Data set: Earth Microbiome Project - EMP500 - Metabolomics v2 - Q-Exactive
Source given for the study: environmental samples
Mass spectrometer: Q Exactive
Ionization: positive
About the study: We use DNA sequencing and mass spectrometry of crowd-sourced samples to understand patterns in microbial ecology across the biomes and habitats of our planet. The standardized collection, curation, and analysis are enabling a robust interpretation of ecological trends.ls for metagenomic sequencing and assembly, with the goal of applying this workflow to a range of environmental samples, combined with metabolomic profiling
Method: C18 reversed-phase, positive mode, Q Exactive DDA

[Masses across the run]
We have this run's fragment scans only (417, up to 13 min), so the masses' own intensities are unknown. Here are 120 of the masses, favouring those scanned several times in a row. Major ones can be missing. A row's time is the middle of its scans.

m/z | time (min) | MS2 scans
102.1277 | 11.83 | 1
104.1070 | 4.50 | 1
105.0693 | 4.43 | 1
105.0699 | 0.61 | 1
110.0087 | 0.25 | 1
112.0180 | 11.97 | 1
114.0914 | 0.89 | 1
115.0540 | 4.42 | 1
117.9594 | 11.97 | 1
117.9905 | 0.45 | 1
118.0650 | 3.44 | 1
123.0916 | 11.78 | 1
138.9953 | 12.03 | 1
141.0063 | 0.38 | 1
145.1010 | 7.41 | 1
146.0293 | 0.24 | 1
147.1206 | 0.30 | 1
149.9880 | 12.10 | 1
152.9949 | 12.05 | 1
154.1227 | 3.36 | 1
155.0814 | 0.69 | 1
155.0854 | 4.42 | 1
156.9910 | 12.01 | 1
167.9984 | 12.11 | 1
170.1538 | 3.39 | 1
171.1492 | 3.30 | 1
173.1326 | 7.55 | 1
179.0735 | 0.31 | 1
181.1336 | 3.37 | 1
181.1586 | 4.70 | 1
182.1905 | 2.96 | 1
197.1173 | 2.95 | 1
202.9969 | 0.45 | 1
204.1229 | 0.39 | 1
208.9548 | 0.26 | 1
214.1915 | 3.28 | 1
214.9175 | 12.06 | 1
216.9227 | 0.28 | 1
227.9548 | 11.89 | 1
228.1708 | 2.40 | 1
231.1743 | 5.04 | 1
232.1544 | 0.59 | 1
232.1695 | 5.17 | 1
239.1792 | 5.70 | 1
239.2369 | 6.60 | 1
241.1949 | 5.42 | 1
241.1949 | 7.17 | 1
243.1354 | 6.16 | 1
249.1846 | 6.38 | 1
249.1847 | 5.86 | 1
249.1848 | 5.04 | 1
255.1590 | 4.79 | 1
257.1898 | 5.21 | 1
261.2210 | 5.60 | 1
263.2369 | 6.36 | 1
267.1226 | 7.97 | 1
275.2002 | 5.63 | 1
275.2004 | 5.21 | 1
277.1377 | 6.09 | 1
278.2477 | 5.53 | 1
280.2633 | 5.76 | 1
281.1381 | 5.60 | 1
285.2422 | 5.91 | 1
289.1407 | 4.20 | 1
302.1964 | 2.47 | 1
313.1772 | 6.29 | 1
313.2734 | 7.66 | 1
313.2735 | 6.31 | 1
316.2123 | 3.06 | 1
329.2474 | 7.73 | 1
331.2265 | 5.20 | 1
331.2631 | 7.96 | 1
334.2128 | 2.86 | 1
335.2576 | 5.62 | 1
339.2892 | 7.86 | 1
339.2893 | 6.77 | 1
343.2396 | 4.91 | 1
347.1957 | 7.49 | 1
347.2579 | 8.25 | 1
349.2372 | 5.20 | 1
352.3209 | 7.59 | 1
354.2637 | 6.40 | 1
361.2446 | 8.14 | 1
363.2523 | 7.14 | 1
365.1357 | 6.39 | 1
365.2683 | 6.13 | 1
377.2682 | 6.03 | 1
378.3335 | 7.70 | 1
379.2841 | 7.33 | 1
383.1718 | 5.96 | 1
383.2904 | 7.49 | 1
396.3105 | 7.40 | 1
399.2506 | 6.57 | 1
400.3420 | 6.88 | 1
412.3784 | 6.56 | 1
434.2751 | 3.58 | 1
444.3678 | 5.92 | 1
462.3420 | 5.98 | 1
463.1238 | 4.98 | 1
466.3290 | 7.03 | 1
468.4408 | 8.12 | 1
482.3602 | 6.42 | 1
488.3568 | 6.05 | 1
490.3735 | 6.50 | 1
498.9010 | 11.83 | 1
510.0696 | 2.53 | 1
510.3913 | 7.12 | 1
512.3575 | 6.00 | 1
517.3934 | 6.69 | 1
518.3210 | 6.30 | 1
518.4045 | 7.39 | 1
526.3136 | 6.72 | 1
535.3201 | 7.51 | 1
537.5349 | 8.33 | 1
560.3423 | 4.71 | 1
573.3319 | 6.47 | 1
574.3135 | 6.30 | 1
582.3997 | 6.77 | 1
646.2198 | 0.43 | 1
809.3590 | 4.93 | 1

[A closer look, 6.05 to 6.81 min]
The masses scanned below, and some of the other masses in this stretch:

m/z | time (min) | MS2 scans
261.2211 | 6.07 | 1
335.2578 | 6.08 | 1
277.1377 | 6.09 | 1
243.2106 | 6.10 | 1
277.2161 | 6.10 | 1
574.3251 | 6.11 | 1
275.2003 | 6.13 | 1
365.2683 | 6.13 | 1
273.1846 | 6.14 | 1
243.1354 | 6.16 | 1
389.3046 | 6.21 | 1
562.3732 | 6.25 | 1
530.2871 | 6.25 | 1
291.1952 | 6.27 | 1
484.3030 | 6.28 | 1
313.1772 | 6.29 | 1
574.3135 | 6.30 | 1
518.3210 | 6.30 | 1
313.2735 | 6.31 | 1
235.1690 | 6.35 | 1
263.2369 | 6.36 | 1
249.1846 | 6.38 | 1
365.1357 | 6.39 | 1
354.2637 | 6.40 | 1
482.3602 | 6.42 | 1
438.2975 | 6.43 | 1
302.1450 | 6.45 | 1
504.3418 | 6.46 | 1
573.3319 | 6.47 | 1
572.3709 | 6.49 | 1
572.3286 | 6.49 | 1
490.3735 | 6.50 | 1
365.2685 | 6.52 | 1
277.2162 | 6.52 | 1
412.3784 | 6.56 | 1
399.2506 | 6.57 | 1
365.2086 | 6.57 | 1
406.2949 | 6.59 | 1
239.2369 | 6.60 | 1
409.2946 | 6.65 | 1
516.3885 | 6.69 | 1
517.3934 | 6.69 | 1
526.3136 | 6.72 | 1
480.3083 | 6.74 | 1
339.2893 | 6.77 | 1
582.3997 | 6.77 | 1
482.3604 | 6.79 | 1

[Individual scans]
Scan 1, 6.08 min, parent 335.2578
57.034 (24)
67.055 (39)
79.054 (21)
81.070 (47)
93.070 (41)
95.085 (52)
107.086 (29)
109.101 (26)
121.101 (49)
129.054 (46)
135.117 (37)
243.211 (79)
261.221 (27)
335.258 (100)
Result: The ion is C21H35O3+. (p = 1.00).
Fragment ions:
335.258 = precursor
261.221 = C18H29O+ (C3H6O2 lost)
243.211 = C18H27+ (C3H8O3 lost)
135.117 = C10H15+
129.054 = C6H9O3+
121.101 = C9H13+
109.101 = C8H13+
107.086 = C8H11+
95.085 = C7H11+
93.070 = C7H9+
81.070 = C6H9+
79.054 = C6H7+
67.055 = C5H7+
57.034 = C3H5O+

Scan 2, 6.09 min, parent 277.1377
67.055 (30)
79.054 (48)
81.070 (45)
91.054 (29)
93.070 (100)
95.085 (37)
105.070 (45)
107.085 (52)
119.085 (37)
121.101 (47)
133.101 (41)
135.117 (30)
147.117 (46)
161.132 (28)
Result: Fragments with one fitting formula: 161.132 C12H17+, 147.117 C11H15+, 135.117 C10H15+, 133.101 C10H13+, 121.101 C9H13+, 119.085 C9H11+, 107.085 C8H11+, 105.070 C8H9+, 95.085 C7H11+, 93.070 C7H9+, 91.054 C7H7+, 81.070 C6H9+, 79.054 C6H7+, 67.055 C5H7+. Often a marker: 91.054 (benzyl or tropylium); isomers are possible.

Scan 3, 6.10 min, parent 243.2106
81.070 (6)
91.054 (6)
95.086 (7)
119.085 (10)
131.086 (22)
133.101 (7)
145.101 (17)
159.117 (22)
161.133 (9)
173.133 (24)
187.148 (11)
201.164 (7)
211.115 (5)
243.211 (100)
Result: The ion is C18H27+. (p = 1.00).
Fragment ions:
243.211 = precursor
201.164 = C15H21+ (C3H6 lost)
187.148 = C14H19+ (C4H8 lost)
173.133 = C13H17+ (C5H10 lost)
161.133 = C12H17+ (C6H10 lost)
159.117 = C12H15+ (C6H12 lost)
145.101 = C11H13+ (C7H14 lost)
133.101 = C10H13+
131.086 = C10H11+
119.085 = C9H11+
95.086 = C7H11+
91.054 = C7H7+
81.070 = C6H9+

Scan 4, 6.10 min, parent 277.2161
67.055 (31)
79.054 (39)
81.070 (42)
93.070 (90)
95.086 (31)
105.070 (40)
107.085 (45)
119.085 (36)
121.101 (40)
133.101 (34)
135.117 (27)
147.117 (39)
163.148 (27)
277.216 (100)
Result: The ion is C18H29O2+. (p = 1.00).
Fragment ions:
277.216 = precursor
163.148 = C12H19+
147.117 = C11H15+
135.117 = C10H15+
133.101 = C10H13+
121.101 = C9H13+
119.085 = C9H11+
107.085 = C8H11+
105.070 = C8H9+
95.086 = C7H11+
93.070 = C7H9+
81.070 = C6H9+
79.054 = C6H7+
67.055 = C5H7+

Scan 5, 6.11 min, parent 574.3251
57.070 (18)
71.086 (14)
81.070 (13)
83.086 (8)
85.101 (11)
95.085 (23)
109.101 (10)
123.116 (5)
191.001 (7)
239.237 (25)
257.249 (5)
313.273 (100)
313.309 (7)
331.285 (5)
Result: A weak lead: SQMG 16:0, C25H48O11S, [M+NH4]+. (p = 0.57).
Fragment ions:
331.285 = C19H39O4+
313.309 = C20H41O2+
313.273 = C19H37O3+
239.237 = C16H31O+
191.001 = C6H7O5S+
123.116 = C9H15+
109.101 = C8H13+
95.085 = C7H11+
85.101 = C6H13+
83.086 = C6H11+
81.070 = C6H9+
71.086 = C5H11+
57.070 = C4H9+

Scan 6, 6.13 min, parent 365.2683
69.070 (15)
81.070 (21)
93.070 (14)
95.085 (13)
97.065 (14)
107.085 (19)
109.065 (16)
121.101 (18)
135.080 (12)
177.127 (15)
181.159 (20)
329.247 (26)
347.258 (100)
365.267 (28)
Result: Ion C22H37O4+, likely [M+H]+ of C22H36O4; structure open. (p = 0.91).
Fragment ions:
365.267 = precursor
347.258 = C22H35O3+ (H2O lost)
329.247 = C22H33O2+ (2 H2O lost)
181.159 = C12H21O+
177.127 = C12H17O+
135.080 = C9H11O+
121.101 = C9H13+
109.065 = C7H9O+
107.085 = C8H11+
97.065 = C6H9O+
95.085 = C7H11+
93.070 = C7H9+
81.070 = C6H9+
69.070 = C5H9+

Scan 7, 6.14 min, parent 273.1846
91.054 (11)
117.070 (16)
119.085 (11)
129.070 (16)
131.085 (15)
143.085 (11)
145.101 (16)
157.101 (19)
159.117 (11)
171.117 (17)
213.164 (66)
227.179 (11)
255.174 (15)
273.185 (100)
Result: The ion is C18H25O2+. (p = 1.00).
Fragment ions:
273.185 = precursor
255.174 = C18H23O+ (H2O lost)
227.179 = C17H23+ (CH2O2 lost)
213.164 = C16H21+ (C2H4O2 lost)
171.117 = C13H15+
159.117 = C12H15+
157.101 = C12H13+
145.101 = C11H13+
143.085 = C11H11+
131.085 = C10H11+
129.070 = C10H9+
119.085 = C9H11+
117.070 = C9H9+
91.054 = C7H7+

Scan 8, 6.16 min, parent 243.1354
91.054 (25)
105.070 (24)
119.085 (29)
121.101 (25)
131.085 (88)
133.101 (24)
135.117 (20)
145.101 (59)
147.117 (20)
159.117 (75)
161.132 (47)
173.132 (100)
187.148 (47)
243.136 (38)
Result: Tentative composition C14H20NaO2+. (p = 0.66).
Fragment ions:
243.136 = precursor
173.132 = C13H17+ (CH3NaO2 lost)
161.132 = C12H17+ (C2H3NaO2 lost)
159.117 = C12H15+ (C2H5NaO2 lost)
147.117 = C11H15+ (C3H5NaO2 lost)
145.101 = C11H13+ (C3H7NaO2 lost)
135.117 = C10H15+
133.101 = C10H13+
131.085 = C10H11+
121.101 = C9H13+
119.085 = C9H11+
105.070 = C8H9+
91.054 = C7H7+

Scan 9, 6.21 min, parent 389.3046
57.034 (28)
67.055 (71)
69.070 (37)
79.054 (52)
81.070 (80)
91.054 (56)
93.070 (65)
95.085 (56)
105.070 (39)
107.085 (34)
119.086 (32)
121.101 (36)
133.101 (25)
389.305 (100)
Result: The ion is C25H41O3+. (p = 1.00).
Fragment ions:
389.305 = precursor
133.101 = C10H13+
121.101 = C9H13+
119.086 = C9H11+
107.085 = C8H11+
105.070 = C8H9+
95.085 = C7H11+
93.070 = C7H9+
91.054 = C7H7+
81.070 = C6H9+
79.054 = C6H7+
69.070 = C5H9+
67.055 = C5H7+
57.034 = C3H5O+

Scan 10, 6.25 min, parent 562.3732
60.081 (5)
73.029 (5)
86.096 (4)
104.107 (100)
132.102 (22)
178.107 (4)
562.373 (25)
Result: [M+H]+ of C32H51NO7; a weak lead is LDGCC 22:6, CCC=CCC=CCC=CCC=CCC=CCC=CCCC(=O)OCC(O)COC(OCC[N+](C)(C)C)C(=O)[O-] or something close to it. (p = 0.66).
Fragment ions:
562.373 = precursor
178.107 = C7H16NO4+
132.102 = C6H14NO2+
104.107 = C5H14NO+
86.096 = C5H12N+
73.029 = C3H5O2+
60.081 = C3H10N+

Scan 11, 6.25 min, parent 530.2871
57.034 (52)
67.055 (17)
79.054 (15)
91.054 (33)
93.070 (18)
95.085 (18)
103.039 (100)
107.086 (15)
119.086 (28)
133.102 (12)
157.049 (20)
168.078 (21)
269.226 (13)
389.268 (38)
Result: Tentative composition C26H45NO8P+.
Fragment ions:
389.268 = C24H37O4+
269.226 = C20H29+
168.078 = C5H15NO3P+
157.049 = C7H9O4+
133.102 = C10H13+
119.086 = C9H11+
107.086 = C8H11+
103.039 = C4H7O3+
95.085 = C7H11+
93.070 = C7H9+
91.054 = C7H7+
79.054 = C6H7+
67.055 = C5H7+
57.034 = C3H5O+

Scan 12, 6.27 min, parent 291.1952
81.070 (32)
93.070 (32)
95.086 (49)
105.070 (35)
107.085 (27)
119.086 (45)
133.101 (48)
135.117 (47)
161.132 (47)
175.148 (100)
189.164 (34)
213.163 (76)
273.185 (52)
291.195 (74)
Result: The ion is C18H27O3+. (p = 1.00).
Fragment ions:
291.195 = precursor
273.185 = C18H25O2+ (H2O lost)
213.163 = C16H21+ (C2H6O3 lost)
189.164 = C14H21+
175.148 = C13H19+
161.132 = C12H17+
135.117 = C10H15+
133.101 = C10H13+
119.086 = C9H11+
107.085 = C8H11+
105.070 = C8H9+
95.086 = C7H11+
93.070 = C7H9+
81.070 = C6H9+
Chance of each structure for C18H26O3 [M+H]+:
0.13 CC1C=CC2CCCCC2C1C=CC1CC(O)CC(=O)O1 (in silico)
0.87 something else

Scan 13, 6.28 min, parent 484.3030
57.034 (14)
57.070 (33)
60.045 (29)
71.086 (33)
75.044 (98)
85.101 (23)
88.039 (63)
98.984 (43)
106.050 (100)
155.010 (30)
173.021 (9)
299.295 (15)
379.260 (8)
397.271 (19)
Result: Likely the lipid LPS O-16:0 (C22H46NO8P, [M+H]+). (p = 0.71).
Fragment ions:
397.271 = C19H42O6P+ (C3H5NO2 lost)
379.260 = C19H40O5P+
173.021 = C3H10O6P+
155.010 = C3H8O5P+
106.050 = C3H8NO3+
98.984 = H4O4P+
88.039 = C3H6NO2+
85.101 = C6H13+
75.044 = C3H7O2+
71.086 = C5H11+
60.045 = C2H6NO+
57.070 = C4H9+
57.034 = C3H5O+

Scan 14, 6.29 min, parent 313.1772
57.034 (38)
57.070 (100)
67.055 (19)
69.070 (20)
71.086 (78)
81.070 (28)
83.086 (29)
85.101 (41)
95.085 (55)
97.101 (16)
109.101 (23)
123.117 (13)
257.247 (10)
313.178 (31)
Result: The ion is C18H26NaO3+. Another ion of the same compound would help confirm this. (p = 0.97).
Fragment ions:
313.178 = precursor
123.117 = C9H15+
109.101 = C8H13+
97.101 = C7H13+
95.085 = C7H11+
85.101 = C6H13+
83.086 = C6H11+
81.070 = C6H9+
71.086 = C5H11+
69.070 = C5H9+
67.055 = C5H7+
57.070 = C4H9+
57.034 = C3H5O+

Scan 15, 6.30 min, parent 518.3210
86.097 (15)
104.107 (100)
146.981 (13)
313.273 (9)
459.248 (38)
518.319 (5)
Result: LPC 16:0, C24H50NO7P, [M+Na]+ (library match). The spectrum gives chain length, not branching or attachment site.
Fragment ions:
518.319 = precursor
459.248 = C21H41NaO7P+ (C3H9N lost)
313.273 = C19H37O3+
146.981 = C2H5NaO4P+
104.107 = C5H14NO+
86.097 = C5H12N+

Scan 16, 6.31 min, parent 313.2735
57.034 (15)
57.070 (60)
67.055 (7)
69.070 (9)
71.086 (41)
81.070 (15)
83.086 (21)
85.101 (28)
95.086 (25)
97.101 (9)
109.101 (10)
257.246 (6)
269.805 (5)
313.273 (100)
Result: Likely the lipid MG 16:0 (C19H38O4, [M+H-H2O]+). (p = 0.90).
Fragment ions:
313.273 = precursor
257.246 = C16H33O2+ (C3H4O lost)
109.101 = C8H13+
97.101 = C7H13+
95.086 = C7H11+
85.101 = C6H13+
83.086 = C6H11+
81.070 = C6H9+
71.086 = C5H11+
69.070 = C5H9+
67.055 = C5H7+
57.070 = C4H9+
57.034 = C3H5O+

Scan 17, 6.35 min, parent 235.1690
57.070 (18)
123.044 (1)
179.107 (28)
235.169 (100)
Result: [M+H]+ of C15H22O2, probably 3,5-Ditert-butyl-4-hydroxybenzaldehyde, CC(C)(C)c1cc(C=O)cc(C(C)(C)C)c1O. (p = 0.88).
Fragment ions:
235.169 = precursor
179.107 = C11H15O2+ (piece *c1cc(C=O)cc(C(C)(C)C)c1O)
123.044 = C7H7O2+
57.070 = C4H9+ (piece *C(C)(C)C)
Chance of each structure for C15H22O2 [M+H]+:
0.88 3,5-Ditert-butyl-4-hydroxybenzaldehyde, CC(C)(C)c1cc(C=O)cc(C(C)(C)C)c1O
0.06 3,5-Di-tert-butylsalicylaldehyde, CC(C)(C)c1cc(C=O)c(O)c(C(C)(C)C)c1
0.06 something else

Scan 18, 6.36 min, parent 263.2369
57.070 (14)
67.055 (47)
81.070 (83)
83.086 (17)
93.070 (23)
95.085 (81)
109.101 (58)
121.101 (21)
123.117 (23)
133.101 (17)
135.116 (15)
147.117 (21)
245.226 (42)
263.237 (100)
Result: The ion is C18H31O+. (p = 1.00).
Fragment ions:
263.237 = precursor
245.226 = C18H29+ (H2O lost)
147.117 = C11H15+
135.116 = C10H15+
133.101 = C10H13+
123.117 = C9H15+
121.101 = C9H13+
109.101 = C8H13+
95.085 = C7H11+
93.070 = C7H9+
83.086 = C6H11+
81.070 = C6H9+
67.055 = C5H7+
57.070 = C4H9+

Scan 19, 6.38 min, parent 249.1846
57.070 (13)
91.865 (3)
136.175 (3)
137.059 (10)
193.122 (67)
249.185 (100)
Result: [M+H]+ of C16H24O2, probably 3',5'-Bis(tert-butyl)-4'-hydroxyacetophenone, CC(=O)c1cc(C(C)(C)C)c(O)c(C(C)(C)C)c1. (p = 0.75).
Fragment ions:
249.185 = precursor
193.122 = C12H17O2+ (piece *c1cc(C(C)=O)cc(C(C)(C)C)c1O)
137.059 = C8H9O2+
57.070 = C4H9+ (piece *C(C)(C)C)
Chance of each structure for C16H24O2 [M+H]+:
0.75 3',5'-Bis(tert-butyl)-4'-hydroxyacetophenone, CC(=O)c1cc(C(C)(C)C)c(O)c(C(C)(C)C)c1
0.03 1-(3,5-ditert-butyl-2-hydroxyphenyl)ethanone, CC(=O)c1cc(C(C)(C)C)cc(C(C)(C)C)c1O
0.03 7-tert-butyl-2,2,8-trimethyl-3,4-dihydrochromen-6-ol, Cc1c2c(cc(O)c1C(C)(C)C)CCC(C)(C)O2
0.19 something else

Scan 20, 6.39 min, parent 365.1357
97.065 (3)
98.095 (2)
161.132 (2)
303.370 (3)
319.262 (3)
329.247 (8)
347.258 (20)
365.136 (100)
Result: Tentative composition C20H22NaO5+. Another ion of the same compound would help confirm this.

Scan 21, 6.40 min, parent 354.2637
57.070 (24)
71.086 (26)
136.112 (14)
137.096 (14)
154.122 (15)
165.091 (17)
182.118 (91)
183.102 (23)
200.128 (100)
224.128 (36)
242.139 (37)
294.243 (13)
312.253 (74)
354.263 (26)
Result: The ion is C20H36NO4+. (p = 1.00).
Fragment ions:
354.263 = precursor
312.253 = C18H34NO3+ (C2H2O lost)
294.243 = C18H32NO2+ (C2H4O2 lost)
242.139 = C12H20NO4+
224.128 = C12H18NO3+
200.128 = C10H18NO3+
183.102 = C10H15O3+
182.118 = C10H16NO2+
165.091 = C10H13O2+
154.122 = C9H16NO+
137.096 = C9H13O+
136.112 = C9H14N+
71.086 = C5H11+
57.070 = C4H9+

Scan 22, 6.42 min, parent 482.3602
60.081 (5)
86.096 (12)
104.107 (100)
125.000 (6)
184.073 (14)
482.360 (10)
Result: Lipid LPC O-16:0 (C24H52NO6P, [M+H]+), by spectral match.
Fragment ions:
482.360 = precursor
184.073 = C5H15NO4P+
125.000 = C2H6O4P+
104.107 = C5H14NO+
86.096 = C5H12N+
60.081 = C3H10N+

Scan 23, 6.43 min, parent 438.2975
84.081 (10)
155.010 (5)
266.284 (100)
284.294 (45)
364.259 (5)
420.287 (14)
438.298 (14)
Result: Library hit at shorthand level: LPE O-16:1 | C21H44NO6P | [M+H]+. Double-bond position and branching are not determined.
Fragment ions:
438.298 = precursor
420.287 = C21H43NO5P+ (H2O lost)
284.294 = C18H38NO+
266.284 = C18H36N+
155.010 = C3H8O5P+
84.081 = C5H10N+

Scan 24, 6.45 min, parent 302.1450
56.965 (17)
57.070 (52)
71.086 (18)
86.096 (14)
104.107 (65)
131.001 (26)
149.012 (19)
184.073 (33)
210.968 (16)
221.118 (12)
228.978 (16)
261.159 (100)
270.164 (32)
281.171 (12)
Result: Fragments with one fitting formula: 104.107 C5H14NO+, 86.096 C5H12N+, 71.086 C5H11+, 57.070 C4H9+. Often a marker: 104.107 (choline); isomers are possible.

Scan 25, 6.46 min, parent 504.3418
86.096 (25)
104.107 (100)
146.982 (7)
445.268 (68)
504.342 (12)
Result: Appears at about the same time as scan 22, and together they fit one molecule, C24H52NO6P, as [M+H]+ there and [M+Na]+ here. A weak lead: LPC O-16:0, C24H52NO6P, [M+Na]+. (p = 0.64).
Fragment ions:
504.342 = precursor
445.268 = C21H43NaO6P+ (C3H9N lost)
146.982 = C2H5NaO4P+
104.107 = C5H14NO+
86.096 = C5H12N+

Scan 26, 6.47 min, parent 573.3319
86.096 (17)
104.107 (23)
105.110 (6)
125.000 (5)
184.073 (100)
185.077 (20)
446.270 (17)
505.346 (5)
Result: Fragments with one fitting formula: 104.107 C5H14NO+, 86.096 C5H12N+. Often a marker: 104.107 (choline); isomers are possible.

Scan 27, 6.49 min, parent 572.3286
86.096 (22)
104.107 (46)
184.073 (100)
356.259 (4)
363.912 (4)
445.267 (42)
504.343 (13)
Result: Fragments with one fitting formula: 104.107 C5H14NO+, 86.096 C5H12N+. Often a marker: 104.107 (choline); isomers are possible.

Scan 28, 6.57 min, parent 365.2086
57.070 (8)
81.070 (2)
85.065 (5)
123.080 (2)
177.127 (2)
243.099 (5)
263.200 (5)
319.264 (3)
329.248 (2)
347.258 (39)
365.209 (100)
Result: Tentative composition C22H30NaO3+. Another ion of the same compound would help confirm this.

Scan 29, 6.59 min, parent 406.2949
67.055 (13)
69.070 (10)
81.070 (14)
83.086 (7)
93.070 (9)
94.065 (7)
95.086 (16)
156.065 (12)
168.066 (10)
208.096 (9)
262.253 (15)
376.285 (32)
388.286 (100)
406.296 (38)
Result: The ion is C24H40NO4+. (p = 0.94).
Fragment ions:
406.296 = precursor
376.285 = C23H38NO3+ (CH2O lost)
262.253 = C18H32N+
208.096 = C11H14NO3+
168.066 = C8H10NO3+
156.065 = C7H10NO3+
95.086 = C7H11+
94.065 = C6H8N+
93.070 = C7H9+
83.086 = C6H11+
81.070 = C6H9+
69.070 = C5H9+
67.055 = C5H7+

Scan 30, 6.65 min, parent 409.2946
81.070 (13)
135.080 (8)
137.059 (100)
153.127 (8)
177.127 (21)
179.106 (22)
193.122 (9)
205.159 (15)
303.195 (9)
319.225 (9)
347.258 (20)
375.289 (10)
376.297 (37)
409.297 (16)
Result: Ion C24H41O5+, likely [M+H]+ of C24H40O5; structure open. (p = 0.75).
Fragment ions:
409.297 = precursor
347.258 = C22H35O3+ (C2H6O2 lost)
205.159 = C14H21O+
193.122 = C12H17O2+
179.106 = C11H15O2+
177.127 = C12H17O+
153.127 = C10H17O+
137.059 = C8H9O2+
135.080 = C9H11O+
81.070 = C6H9+

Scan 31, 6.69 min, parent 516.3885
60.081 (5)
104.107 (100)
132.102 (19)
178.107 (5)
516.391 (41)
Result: [M+H]+ of C28H53NO7; a weak lead is LDGCC 18:1, CCCCCCCCC=CCCCCCCCC(=O)OCC(O)COC(OCC[N+](C)(C)C)C(=O)[O-] or something close to it. (p = 0.63).
Fragment ions:
516.391 = precursor
178.107 = C7H16NO4+
132.102 = C6H14NO2+
104.107 = C5H14NO+
60.081 = C3H10N+

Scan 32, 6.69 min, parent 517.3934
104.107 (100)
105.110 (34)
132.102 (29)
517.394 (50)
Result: [M+H]+ of C28H53NO7; a weak lead is LDGCC 18:1, CCCCCCCCC=CCCCCCCCC(=O)OCC(O)COC(OCC[N+](C)(C)C)C(=O)[O-] or something close to it. What was isolated is the M+1 isotope of that ion. (p = 0.57)

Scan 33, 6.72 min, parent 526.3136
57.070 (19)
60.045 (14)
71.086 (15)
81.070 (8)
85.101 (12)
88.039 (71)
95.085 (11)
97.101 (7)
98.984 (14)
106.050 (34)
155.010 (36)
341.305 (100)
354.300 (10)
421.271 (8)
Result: A weak lead: LPS 18:0, C24H48NO9P, [M+H]+. (p = 0.70).
Fragment ions:
421.271 = C21H42O6P+
354.300 = C21H40NO3+
341.305 = C21H41O3+
155.010 = C3H8O5P+
106.050 = C3H8NO3+
98.984 = H4O4P+
97.101 = C7H13+
95.085 = C7H11+
88.039 = C3H6NO2+
85.101 = C6H13+
81.070 = C6H9+
71.086 = C5H11+
60.045 = C2H6NO+
57.070 = C4H9+

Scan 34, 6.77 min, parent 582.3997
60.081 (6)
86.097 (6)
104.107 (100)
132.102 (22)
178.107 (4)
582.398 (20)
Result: Fragments with one fitting formula: 132.102 C6H14NO2+, 104.107 C5H14NO+, 86.097 C5H12N+, 60.081 C3H10N+. Often a marker: 104.107 (choline); isomers are possible.

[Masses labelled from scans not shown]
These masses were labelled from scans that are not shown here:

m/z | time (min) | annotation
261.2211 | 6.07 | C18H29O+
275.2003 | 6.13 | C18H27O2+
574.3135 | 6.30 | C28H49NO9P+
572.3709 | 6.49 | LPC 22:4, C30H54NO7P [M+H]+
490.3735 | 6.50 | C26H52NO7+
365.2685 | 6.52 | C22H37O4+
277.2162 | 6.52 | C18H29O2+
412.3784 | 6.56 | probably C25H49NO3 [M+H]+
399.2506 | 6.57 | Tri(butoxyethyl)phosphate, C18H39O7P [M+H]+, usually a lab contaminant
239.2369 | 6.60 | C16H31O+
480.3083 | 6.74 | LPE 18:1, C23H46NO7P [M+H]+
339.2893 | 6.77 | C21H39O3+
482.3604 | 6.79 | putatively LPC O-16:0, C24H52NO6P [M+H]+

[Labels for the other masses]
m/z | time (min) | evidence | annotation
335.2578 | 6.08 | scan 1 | C21H35O3+
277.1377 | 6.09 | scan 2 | unknown
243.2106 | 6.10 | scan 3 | C18H27+
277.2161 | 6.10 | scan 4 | C18H29O2+
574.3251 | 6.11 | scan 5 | tentatively SQMG 16:0, C25H48O11S [M+NH4]+
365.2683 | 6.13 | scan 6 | probably C22H36O4 [M+H]+
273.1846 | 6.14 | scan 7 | C18H25O2+
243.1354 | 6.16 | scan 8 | tentatively C14H20NaO2+
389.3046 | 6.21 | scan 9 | C25H41O3+
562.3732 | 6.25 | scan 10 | tentatively LDGCC 22:6 or an isomer, C32H51NO7 [M+H]+
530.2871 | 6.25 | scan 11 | tentatively C26H45NO8P+
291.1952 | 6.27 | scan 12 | C18H27O3+
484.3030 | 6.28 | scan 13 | likely LPS O-16:0, C22H46NO8P [M+H]+
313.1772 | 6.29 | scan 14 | probably C18H26NaO3+
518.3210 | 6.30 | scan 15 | putatively LPC 16:0, C24H50NO7P [M+Na]+
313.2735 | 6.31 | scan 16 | likely MG 16:0, C19H38O4 [M+H-H2O]+
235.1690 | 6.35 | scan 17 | likely 3,5-Ditert-butyl-4-hydroxybenzaldehyde, C15H22O2 [M+H]+, usually a lab contaminant
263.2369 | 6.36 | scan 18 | C18H31O+
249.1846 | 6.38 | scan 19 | likely 3',5'-Bis(tert-butyl)-4'-hydroxyacetophenone, C16H24O2 [M+H]+, usually a lab contaminant
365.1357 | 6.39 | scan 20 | tentatively C20H22NaO5+
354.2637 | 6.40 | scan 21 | C20H36NO4+
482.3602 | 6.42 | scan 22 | putatively LPC O-16:0, C24H52NO6P [M+H]+
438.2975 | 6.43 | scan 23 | putatively LPE O-16:1, C21H44NO6P [M+H]+
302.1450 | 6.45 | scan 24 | unknown
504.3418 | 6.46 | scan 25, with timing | probably [M+Na]+ of the molecule that gives 482.3602 (putatively LPC O-16:0)
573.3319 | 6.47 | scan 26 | unknown
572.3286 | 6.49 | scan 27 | unknown
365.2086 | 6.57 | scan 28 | tentatively C22H30NaO3+
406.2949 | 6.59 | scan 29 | C24H40NO4+
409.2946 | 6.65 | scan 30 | probably C24H40O5 [M+H]+
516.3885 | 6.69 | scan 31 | tentatively LDGCC 18:1 or an isomer, C28H53NO7 [M+H]+
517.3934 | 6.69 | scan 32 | perhaps an isotope peak of C28H54NO7+
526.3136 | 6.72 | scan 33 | tentatively LPS 18:0, C24H48NO9P [M+H]+
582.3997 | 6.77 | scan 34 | unknown

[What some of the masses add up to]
- At 6.42 min, 2 masses probably come from one molecule, putatively LPC O-16:0 (C24H52NO6P): 482.3602 [M+H]+ and 504.3418 [M+Na]+.